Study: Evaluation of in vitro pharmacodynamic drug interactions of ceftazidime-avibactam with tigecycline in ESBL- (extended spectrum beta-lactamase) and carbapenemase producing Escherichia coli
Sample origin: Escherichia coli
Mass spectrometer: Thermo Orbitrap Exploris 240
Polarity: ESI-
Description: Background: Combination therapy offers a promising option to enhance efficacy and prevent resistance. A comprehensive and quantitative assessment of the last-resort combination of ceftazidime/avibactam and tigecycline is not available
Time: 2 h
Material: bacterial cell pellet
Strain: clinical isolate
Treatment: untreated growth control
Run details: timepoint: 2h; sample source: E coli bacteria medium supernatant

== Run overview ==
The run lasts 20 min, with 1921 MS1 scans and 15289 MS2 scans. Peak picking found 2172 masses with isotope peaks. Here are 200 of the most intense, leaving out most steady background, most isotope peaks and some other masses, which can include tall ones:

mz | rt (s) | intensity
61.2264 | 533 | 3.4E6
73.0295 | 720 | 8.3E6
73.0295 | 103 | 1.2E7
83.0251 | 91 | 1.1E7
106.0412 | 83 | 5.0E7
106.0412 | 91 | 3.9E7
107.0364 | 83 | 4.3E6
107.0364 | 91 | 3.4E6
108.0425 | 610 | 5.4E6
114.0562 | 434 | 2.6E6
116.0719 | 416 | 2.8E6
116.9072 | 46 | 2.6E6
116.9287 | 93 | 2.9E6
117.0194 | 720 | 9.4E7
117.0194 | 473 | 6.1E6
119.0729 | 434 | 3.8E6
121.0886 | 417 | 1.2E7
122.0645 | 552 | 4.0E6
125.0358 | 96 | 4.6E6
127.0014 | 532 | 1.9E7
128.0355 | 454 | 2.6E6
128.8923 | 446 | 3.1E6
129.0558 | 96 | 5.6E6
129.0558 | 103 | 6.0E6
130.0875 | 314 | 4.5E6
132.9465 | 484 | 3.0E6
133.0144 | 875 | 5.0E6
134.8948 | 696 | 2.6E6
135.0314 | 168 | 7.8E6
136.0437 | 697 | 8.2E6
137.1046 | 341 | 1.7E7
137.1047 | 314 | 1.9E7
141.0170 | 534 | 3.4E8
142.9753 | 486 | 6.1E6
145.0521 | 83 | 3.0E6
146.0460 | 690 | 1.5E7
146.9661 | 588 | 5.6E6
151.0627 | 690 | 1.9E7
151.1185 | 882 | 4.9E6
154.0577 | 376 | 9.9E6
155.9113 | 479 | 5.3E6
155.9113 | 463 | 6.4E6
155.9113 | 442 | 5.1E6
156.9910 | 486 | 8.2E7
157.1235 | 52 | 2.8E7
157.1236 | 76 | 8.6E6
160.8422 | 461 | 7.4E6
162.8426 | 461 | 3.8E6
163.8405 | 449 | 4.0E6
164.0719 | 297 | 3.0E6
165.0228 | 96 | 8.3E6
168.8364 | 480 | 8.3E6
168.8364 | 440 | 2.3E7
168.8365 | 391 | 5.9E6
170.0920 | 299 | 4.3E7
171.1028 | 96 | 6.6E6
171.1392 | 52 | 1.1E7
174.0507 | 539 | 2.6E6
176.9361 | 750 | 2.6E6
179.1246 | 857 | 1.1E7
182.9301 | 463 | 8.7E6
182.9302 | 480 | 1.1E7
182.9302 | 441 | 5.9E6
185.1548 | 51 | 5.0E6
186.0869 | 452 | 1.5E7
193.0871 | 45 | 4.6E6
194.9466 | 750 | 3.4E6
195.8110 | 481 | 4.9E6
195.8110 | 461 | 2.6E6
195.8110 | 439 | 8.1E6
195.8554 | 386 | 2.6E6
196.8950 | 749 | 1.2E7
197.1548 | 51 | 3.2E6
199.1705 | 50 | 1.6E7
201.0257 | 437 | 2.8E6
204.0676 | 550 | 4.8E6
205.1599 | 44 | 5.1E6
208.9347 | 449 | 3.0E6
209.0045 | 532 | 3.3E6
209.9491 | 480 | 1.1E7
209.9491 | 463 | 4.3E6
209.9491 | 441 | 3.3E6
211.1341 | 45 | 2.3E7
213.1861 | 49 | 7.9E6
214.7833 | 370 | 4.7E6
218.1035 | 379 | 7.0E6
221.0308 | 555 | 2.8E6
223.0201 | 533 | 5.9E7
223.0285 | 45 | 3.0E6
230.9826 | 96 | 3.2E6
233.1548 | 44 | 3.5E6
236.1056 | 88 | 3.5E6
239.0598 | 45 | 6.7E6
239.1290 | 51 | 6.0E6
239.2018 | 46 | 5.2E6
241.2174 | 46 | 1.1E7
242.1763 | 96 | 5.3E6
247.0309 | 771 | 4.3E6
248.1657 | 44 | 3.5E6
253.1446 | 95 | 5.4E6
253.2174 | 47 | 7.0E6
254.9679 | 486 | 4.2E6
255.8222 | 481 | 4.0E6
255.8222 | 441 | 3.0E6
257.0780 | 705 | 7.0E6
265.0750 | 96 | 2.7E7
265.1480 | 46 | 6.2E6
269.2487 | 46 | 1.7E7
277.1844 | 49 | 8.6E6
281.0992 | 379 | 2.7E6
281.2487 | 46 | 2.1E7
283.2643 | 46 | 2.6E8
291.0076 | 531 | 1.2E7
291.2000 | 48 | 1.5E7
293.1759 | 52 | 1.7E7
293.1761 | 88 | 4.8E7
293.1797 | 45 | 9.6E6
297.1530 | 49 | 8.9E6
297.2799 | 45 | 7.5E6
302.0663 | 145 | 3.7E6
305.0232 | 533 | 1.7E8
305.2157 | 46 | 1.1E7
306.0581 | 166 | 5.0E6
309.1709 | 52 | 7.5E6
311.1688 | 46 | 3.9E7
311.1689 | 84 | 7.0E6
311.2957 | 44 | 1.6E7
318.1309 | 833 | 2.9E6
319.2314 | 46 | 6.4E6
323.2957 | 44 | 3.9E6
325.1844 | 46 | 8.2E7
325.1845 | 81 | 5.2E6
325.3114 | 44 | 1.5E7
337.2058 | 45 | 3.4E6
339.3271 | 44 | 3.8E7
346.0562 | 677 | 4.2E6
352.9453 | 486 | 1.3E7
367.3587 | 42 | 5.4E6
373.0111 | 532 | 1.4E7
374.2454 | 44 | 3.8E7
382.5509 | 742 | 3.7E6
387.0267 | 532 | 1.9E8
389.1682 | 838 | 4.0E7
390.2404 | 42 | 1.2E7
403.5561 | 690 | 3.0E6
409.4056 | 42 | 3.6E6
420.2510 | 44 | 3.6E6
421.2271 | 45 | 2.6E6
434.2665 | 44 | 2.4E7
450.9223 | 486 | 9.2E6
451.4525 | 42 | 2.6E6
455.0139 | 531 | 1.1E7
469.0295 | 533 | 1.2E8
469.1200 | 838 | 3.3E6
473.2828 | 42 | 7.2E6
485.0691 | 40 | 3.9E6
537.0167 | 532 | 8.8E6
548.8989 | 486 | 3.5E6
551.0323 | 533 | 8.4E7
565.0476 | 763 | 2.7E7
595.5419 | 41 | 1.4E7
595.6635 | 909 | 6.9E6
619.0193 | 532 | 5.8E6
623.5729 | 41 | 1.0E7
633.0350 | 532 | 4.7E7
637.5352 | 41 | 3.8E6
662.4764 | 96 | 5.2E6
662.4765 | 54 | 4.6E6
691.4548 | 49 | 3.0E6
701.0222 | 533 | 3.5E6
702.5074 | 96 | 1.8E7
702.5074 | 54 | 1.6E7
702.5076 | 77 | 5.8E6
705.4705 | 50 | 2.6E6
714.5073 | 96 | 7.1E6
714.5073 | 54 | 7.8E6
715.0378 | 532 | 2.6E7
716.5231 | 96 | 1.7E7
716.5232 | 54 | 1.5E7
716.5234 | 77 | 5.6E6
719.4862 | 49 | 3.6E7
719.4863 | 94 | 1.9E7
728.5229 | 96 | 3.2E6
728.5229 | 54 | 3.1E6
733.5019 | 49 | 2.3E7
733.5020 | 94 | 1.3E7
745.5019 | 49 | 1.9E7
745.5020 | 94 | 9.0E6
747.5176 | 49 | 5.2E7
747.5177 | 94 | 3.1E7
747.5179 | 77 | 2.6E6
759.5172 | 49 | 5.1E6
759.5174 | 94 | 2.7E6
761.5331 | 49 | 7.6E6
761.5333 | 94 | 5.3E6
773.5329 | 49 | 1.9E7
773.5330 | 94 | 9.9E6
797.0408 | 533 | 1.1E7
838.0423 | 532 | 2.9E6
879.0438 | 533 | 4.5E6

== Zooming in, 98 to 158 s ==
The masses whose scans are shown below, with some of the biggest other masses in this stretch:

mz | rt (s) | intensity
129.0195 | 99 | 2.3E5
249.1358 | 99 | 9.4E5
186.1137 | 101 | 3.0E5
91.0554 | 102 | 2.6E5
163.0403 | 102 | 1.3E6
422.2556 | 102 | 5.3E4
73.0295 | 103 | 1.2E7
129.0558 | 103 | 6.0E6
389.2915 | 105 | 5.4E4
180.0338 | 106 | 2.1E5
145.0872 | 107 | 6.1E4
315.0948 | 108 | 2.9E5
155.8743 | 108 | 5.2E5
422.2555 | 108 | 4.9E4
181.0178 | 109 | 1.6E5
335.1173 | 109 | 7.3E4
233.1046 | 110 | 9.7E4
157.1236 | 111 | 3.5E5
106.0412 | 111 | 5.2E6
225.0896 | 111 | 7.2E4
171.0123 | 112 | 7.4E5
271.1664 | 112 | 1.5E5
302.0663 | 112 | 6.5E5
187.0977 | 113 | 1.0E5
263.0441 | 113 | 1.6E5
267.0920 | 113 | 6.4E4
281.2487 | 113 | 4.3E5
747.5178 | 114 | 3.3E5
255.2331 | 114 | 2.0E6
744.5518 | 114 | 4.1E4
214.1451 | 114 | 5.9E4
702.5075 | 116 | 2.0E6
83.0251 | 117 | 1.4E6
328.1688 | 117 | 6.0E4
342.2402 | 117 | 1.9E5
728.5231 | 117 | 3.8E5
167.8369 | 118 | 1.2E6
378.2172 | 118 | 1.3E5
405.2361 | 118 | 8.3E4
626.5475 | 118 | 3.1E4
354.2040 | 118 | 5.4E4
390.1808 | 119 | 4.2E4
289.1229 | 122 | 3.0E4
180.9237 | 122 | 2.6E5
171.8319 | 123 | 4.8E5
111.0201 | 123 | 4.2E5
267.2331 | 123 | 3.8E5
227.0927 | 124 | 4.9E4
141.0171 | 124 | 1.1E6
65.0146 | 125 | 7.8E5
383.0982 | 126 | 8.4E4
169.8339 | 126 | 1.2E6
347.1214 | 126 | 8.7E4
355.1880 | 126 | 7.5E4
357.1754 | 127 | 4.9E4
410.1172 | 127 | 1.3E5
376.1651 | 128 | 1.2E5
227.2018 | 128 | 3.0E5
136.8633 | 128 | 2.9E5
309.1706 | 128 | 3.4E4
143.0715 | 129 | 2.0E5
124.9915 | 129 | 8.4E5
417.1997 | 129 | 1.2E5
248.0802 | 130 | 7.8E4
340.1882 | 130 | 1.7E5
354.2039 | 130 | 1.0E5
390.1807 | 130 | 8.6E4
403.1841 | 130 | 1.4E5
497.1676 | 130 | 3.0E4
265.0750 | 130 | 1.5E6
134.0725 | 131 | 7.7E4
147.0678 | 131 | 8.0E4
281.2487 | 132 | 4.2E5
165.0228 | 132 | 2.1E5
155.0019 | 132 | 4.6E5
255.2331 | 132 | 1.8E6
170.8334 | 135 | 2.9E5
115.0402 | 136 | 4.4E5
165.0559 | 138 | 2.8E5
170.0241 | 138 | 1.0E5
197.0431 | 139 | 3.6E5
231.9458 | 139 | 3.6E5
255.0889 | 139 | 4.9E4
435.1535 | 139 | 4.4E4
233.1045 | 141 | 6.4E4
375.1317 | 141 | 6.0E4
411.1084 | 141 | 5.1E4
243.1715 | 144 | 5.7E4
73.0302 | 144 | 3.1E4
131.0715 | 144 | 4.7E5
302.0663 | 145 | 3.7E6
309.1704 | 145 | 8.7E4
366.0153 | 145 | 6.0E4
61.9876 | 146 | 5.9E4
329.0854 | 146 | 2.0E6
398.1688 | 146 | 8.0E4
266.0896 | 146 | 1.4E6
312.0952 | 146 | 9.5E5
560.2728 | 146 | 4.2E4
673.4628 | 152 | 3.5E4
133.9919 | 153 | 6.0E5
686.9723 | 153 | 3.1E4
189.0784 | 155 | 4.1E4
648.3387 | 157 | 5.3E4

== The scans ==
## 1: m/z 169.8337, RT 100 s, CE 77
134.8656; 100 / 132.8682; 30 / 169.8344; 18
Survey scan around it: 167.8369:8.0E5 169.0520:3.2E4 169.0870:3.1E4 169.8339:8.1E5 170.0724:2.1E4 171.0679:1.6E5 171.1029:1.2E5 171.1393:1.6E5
Likely inorganic or metal-containing ion. A better scan would help confirm this. (p = 0.78)

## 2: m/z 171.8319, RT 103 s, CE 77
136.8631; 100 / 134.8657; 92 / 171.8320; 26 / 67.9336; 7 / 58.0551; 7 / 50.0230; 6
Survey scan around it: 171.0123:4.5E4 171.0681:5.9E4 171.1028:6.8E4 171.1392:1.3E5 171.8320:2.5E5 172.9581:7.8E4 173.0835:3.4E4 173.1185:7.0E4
Likely inorganic or metal-containing ion. A better scan would help confirm this. (p = 0.78)

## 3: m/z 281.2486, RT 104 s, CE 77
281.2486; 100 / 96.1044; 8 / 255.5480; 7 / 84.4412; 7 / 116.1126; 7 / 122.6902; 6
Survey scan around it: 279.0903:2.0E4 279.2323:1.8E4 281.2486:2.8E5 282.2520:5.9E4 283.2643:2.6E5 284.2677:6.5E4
Ion formula C18H33O2-; adduct and structure open. A better scan would help confirm this.

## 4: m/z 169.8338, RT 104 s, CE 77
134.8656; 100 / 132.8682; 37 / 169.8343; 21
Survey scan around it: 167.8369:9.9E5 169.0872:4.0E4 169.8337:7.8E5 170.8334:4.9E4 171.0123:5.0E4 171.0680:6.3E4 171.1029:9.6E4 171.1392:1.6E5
Likely inorganic or metal-containing ion. A better scan would help confirm this. (p = 0.78)

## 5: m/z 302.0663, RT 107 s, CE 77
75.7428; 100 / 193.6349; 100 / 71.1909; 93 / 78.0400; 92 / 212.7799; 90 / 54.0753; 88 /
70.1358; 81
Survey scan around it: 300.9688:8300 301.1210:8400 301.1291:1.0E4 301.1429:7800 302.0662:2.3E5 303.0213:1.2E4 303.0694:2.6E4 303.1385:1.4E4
Best ion formula, uncertain: C10H13ClN5O4-. Much of the strong signal is not assigned to this ion.

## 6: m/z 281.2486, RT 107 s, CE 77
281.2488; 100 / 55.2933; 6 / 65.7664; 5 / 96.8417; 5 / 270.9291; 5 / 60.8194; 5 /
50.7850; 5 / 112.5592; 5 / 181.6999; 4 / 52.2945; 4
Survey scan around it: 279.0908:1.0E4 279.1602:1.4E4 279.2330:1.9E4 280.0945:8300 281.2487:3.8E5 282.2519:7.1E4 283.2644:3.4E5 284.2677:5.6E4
Ion formula C18H33O2-; adduct and structure open. A better scan would help confirm this.

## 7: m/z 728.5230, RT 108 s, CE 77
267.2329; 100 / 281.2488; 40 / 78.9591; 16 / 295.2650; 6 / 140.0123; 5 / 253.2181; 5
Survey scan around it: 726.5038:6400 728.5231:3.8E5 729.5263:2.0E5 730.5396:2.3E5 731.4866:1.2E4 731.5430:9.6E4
Level 3: PE 17:1_18:1 | C40H76NO8P | [M-H]-.
Assigned peaks:
  295.2650 = C19H35O2-
  281.2488 = C18H33O2-
  267.2329 = C17H31O2-
  253.2181 = C16H29O2-
  140.0123 = C2H7NO4P-
  78.9591 = O3P-

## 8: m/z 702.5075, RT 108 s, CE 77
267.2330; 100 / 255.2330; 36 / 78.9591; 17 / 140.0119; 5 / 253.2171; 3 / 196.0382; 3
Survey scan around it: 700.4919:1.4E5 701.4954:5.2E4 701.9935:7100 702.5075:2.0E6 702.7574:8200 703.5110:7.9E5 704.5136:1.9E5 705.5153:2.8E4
PE 16:0_17:1, C38H74NO8P, [M-H]-; phosphatidylethanolamine by its class-specific fragments.
Assigned peaks:
  267.2330 = C17H31O2-
  255.2330 = C16H31O2-
  140.0119 = C2H7NO4P-
  78.9591 = O3P-

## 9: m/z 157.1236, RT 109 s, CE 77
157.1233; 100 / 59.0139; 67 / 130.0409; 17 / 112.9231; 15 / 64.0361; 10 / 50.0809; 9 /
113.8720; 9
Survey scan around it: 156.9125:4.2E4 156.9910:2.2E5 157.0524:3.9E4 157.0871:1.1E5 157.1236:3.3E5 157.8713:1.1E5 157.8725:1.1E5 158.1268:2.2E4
Likely formula C9H18O2 ([M-H]-, ion C9H17O2-). (p = 0.97).
Ranked candidates for C9H18O2 [M-H]-:
  3,5,5-trimethyl-hexanoic acid, CC(CC(=O)O)CC(C)(C)C (0.33)
  Heptyl acetate, CCCCCCCOC(C)=O (0.03)
  not listed (0.64)
Assigned peaks:
  157.1233 = precursor
  59.0139 = C2H3O2- loss of C7H14

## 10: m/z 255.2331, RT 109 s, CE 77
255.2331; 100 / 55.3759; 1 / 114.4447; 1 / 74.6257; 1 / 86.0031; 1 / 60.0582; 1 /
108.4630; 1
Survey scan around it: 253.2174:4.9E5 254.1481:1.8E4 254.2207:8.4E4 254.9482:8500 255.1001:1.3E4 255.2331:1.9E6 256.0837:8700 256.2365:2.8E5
Ion formula C16H31O2-; adduct and structure open. A better scan would help confirm this.

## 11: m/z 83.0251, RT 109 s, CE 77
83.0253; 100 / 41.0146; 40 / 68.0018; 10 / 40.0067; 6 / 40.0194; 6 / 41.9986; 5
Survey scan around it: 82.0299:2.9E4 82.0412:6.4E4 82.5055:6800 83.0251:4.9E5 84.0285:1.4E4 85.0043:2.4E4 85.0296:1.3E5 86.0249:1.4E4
Ion formula C3H3N2O-; adduct and structure open. (p = 1.00).
Assigned peaks:
  83.0253 = precursor
  68.0018 = C2N2O-•
  41.9986 = CNO- loss of C2H3N
  40.0194 = C2H2N- loss of HNCO

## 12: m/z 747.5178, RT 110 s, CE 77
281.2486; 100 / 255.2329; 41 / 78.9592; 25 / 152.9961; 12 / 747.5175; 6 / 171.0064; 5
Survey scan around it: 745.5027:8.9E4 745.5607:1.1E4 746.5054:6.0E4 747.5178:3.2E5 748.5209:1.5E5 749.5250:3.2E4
[M-H]- of PG 16:0_18:1, C40H77O10P (rule-based lipid annotation).
Assigned peaks:
  747.5175 = precursor
  281.2486 = C18H33O2-
  255.2329 = C16H31O2-
  171.0064 = C3H8O6P-
  152.9961 = C3H6O5P-
  78.9592 = O3P-

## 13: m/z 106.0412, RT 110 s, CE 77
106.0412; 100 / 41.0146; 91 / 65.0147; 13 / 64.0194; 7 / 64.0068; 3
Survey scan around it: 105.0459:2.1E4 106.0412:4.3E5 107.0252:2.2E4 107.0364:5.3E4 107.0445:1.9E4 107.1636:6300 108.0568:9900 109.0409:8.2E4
Likely formula C5H5N3 ([M-H]-, ion C5H4N3-). (p = 0.90).
Ranked candidates for C5H5N3 [M-H]-:
  5-ethynyl-1H-imidazol-2-amine, C#Cc1cnc(N)[nH]1 (0.11)
  CC(CC#N)=NC#N (in silico) (0.04)
  not listed (0.85)
Assigned peaks:
  106.0412 = precursor
  65.0147 = C3HN2- loss of C2H3N
  64.0194 = C4H2N- loss of CH2N2

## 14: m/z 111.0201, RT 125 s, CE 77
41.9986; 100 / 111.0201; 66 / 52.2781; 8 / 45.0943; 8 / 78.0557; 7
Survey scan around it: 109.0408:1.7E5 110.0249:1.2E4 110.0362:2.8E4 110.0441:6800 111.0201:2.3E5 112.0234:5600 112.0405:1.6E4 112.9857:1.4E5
Ion formula C4H3N2O2-; adduct and structure open. A better scan would help confirm this. (p = 0.98).
Assigned peaks:
  111.0201 = precursor
  41.9986 = CNO- loss of C3H3NO

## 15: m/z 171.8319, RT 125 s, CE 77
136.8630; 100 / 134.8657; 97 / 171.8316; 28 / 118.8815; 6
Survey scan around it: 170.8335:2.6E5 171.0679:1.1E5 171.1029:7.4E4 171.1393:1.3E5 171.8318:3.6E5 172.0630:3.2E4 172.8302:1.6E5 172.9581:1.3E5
Likely inorganic or metal-containing ion. A better scan would help confirm this. (p = 0.78)

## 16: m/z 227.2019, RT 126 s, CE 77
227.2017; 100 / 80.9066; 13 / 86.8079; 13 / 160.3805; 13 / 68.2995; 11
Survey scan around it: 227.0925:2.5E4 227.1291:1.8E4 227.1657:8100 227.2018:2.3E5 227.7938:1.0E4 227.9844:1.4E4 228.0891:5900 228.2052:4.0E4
Ion formula C14H27O2-; adduct and structure open. A better scan would help confirm this.

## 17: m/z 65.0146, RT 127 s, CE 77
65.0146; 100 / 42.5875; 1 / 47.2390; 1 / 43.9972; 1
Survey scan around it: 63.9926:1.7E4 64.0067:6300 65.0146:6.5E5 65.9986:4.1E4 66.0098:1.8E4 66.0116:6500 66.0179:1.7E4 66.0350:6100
Ion formula C3HN2-; adduct and structure open. Another ion of the same compound would help confirm this.

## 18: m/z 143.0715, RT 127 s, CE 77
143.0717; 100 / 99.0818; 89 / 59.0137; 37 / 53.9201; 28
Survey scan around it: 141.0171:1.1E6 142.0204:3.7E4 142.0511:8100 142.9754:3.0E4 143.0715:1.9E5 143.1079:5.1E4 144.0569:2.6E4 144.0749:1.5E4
Likely formula C7H12O3 ([M-H]-, ion C7H11O3-). (p = 0.89).
Ranked candidates for C7H12O3 [M-H]-:
  n-valeryl acetic acid, CCCCC(=O)CC(=O)O (0.08)
  3-ethyl-5-oxopentanoic acid, CCC(CC=O)CC(=O)O (0.05)
  not listed (0.87)
Assigned peaks:
  143.0717 = precursor
  99.0818 = C6H11O- loss of CO2
  59.0137 = C2H3O2- loss of C5H8O

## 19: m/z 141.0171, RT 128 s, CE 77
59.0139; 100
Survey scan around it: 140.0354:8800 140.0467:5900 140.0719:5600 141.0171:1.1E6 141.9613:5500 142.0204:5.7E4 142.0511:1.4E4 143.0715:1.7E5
Best ion formula, uncertain: C4H6NaO4-. Another ion of the same compound would help confirm this. (p = 0.87).
Assigned peaks:
  59.0139 = C2H3O2- loss of C2H3NaO2

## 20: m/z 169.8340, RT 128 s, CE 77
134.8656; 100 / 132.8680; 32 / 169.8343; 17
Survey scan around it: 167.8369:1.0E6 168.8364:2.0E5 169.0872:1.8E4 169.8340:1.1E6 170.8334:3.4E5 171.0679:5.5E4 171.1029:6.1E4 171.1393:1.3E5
Likely inorganic or metal-containing ion. (p = 0.65)

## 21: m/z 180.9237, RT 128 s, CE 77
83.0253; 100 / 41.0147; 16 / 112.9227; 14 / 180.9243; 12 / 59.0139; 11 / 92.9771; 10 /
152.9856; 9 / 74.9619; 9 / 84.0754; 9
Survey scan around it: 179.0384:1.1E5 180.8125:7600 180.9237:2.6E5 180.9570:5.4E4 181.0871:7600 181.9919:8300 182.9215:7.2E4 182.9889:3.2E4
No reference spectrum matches. No confident formula.

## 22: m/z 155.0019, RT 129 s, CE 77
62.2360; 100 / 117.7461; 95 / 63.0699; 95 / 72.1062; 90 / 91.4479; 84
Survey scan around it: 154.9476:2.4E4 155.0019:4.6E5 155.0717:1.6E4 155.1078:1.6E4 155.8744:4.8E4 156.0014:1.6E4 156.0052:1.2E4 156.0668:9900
Best ion formula, uncertain: C3H7O5S-. A better scan would help confirm this. Much of the strong signal is not assigned to this ion.

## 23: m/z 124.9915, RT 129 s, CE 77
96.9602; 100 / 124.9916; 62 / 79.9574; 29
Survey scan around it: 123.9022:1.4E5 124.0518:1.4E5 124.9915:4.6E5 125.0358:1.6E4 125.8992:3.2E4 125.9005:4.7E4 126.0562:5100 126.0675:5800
[M-H]- of C2H6O4S, probably Ethyl sulfate, CCOS(=O)(=O)O. (p = 0.80). Class: Organic sulfuric acids and derivatives.
Ranked candidates for C2H6O4S [M-H]-:
  Ethyl sulfate, CCOS(=O)(=O)O (0.80)
  not listed (0.20)
Assigned peaks:
  124.9916 = precursor
  96.9602 = HO4S- hydrogen sulfate

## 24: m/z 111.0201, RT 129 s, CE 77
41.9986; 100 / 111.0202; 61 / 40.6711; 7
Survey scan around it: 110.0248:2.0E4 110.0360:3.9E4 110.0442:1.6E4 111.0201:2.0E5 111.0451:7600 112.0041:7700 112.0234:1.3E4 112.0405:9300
Ion formula C4H3N2O2-; adduct and structure open. A better scan would help confirm this. (p = 0.98).
Assigned peaks:
  111.0202 = precursor
  41.9986 = CNO- loss of C3H3NO

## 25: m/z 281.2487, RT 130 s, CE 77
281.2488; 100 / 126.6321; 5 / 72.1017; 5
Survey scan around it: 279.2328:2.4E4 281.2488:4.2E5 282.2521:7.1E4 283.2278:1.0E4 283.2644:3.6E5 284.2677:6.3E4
Ion formula C18H33O2-; adduct and structure open. A better scan would help confirm this.

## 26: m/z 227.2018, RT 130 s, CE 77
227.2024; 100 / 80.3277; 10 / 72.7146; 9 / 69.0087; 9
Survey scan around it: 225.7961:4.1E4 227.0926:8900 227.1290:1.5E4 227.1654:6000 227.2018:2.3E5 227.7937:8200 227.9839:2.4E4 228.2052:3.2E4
Ion formula C14H27O2-; adduct and structure open. A better scan would help confirm this.

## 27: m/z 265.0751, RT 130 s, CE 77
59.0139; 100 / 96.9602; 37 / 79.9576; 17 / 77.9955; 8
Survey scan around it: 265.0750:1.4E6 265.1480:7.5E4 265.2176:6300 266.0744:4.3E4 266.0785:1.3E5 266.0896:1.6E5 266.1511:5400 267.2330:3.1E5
Likely formula C10H18O6S ([M-H]-, ion C10H17O6S-). A better scan would help confirm this. (p = 0.74).
Assigned peaks:
  96.9602 = HO4S- loss of C10H16O2
  59.0139 = C2H3O2-

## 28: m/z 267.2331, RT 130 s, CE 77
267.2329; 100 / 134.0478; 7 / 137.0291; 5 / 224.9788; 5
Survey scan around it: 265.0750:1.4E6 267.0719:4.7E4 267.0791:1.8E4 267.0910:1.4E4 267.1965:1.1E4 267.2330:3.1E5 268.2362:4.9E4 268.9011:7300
Best ion formula, uncertain: C17H31O2-.

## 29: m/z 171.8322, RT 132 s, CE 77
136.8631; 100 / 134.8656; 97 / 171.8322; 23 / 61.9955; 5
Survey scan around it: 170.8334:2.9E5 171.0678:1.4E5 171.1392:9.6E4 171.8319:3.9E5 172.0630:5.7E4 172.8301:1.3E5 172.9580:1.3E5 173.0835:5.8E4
Likely inorganic or metal-containing ion. A better scan would help confirm this. (p = 0.78)

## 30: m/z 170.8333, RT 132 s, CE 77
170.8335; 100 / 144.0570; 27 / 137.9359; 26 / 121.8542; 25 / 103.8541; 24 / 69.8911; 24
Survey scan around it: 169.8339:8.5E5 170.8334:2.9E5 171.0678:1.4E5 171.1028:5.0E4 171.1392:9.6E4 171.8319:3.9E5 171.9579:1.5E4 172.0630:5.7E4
Likely inorganic or metal-containing ion. (p = 0.65) The spectrum may be mixed.

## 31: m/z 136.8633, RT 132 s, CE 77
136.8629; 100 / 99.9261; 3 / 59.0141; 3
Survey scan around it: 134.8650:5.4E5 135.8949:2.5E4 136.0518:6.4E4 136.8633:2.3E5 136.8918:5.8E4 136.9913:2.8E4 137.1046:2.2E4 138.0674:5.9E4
Likely inorganic or metal-containing ion. A better scan would help confirm this. (p = 0.78)

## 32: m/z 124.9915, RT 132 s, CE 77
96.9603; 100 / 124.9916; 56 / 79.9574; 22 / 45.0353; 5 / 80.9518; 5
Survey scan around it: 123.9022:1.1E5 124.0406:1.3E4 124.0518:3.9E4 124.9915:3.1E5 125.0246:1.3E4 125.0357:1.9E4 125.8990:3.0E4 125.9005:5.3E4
Tentatively Ethyl sulfate, CCOS(=O)(=O)O or a related isomer (C2H6O4S, [M-H]-). (p = 0.52). Class: Organic sulfuric acids and derivatives.
Assigned peaks:
  124.9916 = precursor
  96.9603 = HO4S- loss of C2H4
  45.0353 = C2H5O- loss of SO3

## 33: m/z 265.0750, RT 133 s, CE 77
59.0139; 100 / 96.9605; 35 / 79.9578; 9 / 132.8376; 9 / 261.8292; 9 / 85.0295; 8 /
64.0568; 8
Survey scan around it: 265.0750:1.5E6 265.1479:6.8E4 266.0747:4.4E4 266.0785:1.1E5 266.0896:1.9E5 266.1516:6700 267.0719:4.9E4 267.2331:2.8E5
Ion formula C10H17O6S-; adduct and structure open. A better scan would help confirm this. (p = 0.91).
Assigned peaks:
  96.9605 = HO4S- loss of C10H16O2
  85.0295 = C4H5O2- loss of C6H12O4S
  59.0139 = C2H3O2-

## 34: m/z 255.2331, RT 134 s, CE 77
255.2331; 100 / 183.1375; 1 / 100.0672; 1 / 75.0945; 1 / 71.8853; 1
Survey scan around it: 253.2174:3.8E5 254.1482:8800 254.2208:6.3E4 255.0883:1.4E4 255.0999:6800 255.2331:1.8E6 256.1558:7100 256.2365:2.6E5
Best ion formula, uncertain: C16H31O2-. Possibly formed in the source.

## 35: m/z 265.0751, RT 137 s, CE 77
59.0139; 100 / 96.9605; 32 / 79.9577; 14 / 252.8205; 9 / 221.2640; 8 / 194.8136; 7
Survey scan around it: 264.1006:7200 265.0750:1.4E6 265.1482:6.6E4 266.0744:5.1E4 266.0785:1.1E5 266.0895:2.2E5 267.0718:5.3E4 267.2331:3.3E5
Best ion formula, uncertain: C10H17O6S-. A better scan would help confirm this. (p = 0.87).
Assigned peaks:
  96.9605 = HO4S- loss of C10H16O2
  59.0139 = C2H3O2-

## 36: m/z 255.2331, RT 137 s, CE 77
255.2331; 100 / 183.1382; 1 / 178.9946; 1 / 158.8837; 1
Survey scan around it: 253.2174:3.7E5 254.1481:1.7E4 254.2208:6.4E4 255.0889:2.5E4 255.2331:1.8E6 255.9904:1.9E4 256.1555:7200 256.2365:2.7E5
Ion formula C16H31O2-; adduct and structure open. A better scan would help confirm this.

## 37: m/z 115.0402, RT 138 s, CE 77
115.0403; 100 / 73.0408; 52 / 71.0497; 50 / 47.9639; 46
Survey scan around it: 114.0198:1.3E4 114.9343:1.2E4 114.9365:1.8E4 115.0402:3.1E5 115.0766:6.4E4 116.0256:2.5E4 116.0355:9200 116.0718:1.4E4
Likely formula C5H8O3 ([M-H]-, ion C5H7O3-).

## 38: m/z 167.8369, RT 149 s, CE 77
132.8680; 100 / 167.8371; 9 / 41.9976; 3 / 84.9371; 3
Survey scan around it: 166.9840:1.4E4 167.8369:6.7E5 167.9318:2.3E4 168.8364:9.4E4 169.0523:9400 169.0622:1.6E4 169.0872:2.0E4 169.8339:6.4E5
Likely inorganic or metal-containing ion. A better scan would help confirm this. (p = 0.78)

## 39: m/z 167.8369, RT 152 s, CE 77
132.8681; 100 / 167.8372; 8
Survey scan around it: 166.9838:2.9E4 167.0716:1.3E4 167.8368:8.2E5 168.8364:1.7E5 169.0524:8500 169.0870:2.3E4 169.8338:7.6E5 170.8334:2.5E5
Likely inorganic or metal-containing ion. A better scan would help confirm this. (p = 0.78)

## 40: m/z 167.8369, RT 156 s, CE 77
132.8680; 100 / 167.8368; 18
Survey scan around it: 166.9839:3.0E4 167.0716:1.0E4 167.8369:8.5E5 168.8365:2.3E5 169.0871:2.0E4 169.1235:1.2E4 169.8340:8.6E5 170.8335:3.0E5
Likely inorganic or metal-containing ion. A better scan would help confirm this. (p = 0.78)

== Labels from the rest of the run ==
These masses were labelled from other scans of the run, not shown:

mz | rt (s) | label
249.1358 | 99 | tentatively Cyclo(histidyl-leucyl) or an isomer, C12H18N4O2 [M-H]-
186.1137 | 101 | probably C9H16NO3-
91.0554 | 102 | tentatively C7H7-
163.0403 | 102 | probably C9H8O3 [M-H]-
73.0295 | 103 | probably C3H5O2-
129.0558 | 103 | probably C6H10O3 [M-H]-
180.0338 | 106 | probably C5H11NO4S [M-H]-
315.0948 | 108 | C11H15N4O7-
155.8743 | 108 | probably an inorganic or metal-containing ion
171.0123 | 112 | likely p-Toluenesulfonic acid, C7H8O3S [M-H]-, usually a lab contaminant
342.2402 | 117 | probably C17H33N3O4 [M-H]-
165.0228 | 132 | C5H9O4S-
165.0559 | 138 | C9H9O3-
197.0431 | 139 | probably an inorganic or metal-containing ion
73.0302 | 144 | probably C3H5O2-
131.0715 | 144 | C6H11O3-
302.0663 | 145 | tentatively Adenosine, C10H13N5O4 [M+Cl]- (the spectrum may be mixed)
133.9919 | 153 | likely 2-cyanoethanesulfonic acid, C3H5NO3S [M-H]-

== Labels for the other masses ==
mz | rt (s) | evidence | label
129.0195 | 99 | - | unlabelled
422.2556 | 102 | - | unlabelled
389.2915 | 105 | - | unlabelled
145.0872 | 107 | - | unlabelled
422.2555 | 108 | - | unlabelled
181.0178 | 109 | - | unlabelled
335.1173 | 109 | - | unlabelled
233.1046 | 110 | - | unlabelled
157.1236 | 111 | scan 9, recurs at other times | probably C9H18O2 [M-H]- (perhaps background, or a peak's tail)
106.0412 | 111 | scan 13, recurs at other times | probably C5H5N3 [M-H]- (perhaps background, or a peak's tail)
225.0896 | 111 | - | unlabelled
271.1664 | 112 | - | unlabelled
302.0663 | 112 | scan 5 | tentatively C10H13ClN5O4- (the spectrum may be mixed)
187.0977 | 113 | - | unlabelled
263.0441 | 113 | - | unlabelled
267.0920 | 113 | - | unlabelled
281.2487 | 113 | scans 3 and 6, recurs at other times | probably C18H33O2- (perhaps background, or a peak's tail)
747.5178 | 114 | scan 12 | PG 16:0_18:1 or its isomer BMP, C40H77O10P [M-H]-
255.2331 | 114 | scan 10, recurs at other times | probably C16H31O2- (perhaps background, or a peak's tail)
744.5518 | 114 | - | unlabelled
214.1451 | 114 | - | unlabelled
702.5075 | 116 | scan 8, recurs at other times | PE 16:0_17:1, C38H74NO8P [M-H]- (perhaps background, or a peak's tail)
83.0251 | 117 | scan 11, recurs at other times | C3H3N2O- (perhaps background, or a peak's tail)
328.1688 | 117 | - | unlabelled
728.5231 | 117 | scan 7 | PE 17:1_18:1, C40H76NO8P [M-H]-
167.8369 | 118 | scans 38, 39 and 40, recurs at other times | probably an inorganic or metal-containing ion (perhaps background, or a peak's tail)
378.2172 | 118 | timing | probably [M+Cl]- of the molecule that gives 342.2402 (C17H33N3O4)
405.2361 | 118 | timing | probably [M+NO3]- of the molecule that gives 342.2402 (C17H33N3O4)
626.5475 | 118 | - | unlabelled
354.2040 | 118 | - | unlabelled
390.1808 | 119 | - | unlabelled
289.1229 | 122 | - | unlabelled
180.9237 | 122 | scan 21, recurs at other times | unlabelled (perhaps background, or a peak's tail)
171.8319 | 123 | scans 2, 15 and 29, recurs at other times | probably an inorganic or metal-containing ion (perhaps background, or a peak's tail)
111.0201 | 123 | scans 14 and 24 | probably C4H3N2O2-
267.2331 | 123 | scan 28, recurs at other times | tentatively C17H31O2- (perhaps background, or a peak's tail)
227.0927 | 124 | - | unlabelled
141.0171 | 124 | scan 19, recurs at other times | tentatively C4H6NaO4- (perhaps background, or a peak's tail)
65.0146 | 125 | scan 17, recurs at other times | probably C3HN2- (perhaps background, or a peak's tail)
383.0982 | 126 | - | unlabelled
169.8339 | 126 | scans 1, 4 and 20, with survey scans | probably an isotope peak of 167.8369
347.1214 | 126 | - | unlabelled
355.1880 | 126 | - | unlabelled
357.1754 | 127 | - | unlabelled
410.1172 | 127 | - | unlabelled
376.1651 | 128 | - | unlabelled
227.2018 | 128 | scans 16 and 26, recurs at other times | probably C14H27O2- (perhaps background, or a peak's tail)
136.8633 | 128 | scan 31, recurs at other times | probably an inorganic or metal-containing ion (perhaps background, or a peak's tail)
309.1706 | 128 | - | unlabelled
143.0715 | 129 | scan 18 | probably C7H12O3 [M-H]-
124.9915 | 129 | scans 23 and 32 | likely Ethyl sulfate, C2H6O4S [M-H]-
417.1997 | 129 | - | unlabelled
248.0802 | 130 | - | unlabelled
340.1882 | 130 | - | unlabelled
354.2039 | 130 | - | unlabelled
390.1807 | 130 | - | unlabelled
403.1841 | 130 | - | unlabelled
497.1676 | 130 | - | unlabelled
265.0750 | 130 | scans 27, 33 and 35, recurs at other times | probably C10H18O6S [M-H]- (perhaps background, or a peak's tail)
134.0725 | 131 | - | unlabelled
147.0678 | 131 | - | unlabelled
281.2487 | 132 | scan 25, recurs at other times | probably C18H33O2- (perhaps background, or a peak's tail)
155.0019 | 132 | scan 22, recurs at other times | tentatively C3H7O5S- (the spectrum may be mixed) (perhaps background, or a peak's tail)
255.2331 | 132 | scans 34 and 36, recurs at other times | tentatively C16H31O2- (perhaps background, or a peak's tail)
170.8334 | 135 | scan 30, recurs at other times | probably an inorganic or metal-containing ion (perhaps background, or a peak's tail)
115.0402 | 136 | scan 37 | probably C5H8O3 [M-H]-
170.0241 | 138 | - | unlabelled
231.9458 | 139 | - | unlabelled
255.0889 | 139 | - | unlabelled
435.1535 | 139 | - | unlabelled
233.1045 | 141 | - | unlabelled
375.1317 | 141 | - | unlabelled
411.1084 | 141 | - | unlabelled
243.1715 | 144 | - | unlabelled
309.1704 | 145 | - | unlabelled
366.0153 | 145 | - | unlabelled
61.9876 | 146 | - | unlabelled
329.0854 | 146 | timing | probably [M+NO3]- of the molecule that gives 302.0663 (tentatively Adenosine)
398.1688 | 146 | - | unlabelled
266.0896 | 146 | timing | probably [M-H]- of the molecule that gives 302.0663 (tentatively Adenosine)
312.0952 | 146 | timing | probably [M+HCOO]- of the molecule that gives 302.0663 (tentatively Adenosine)
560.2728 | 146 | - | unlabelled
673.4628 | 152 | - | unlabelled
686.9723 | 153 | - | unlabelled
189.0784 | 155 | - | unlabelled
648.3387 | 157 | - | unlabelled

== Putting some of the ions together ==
- At 117 s, 3 masses probably come from one molecule, C17H33N3O4: 342.2402 [M-H]-, 378.2172 [M+Cl]- and 405.2361 [M+NO3]-.
- At 145 s, 4 masses probably come from one molecule, tentatively Adenosine (C10H13N5O4): 302.0663 [M+Cl]-, 266.0896 [M-H]-, 312.0952 [M+HCOO]- and 329.0854 [M+NO3]-.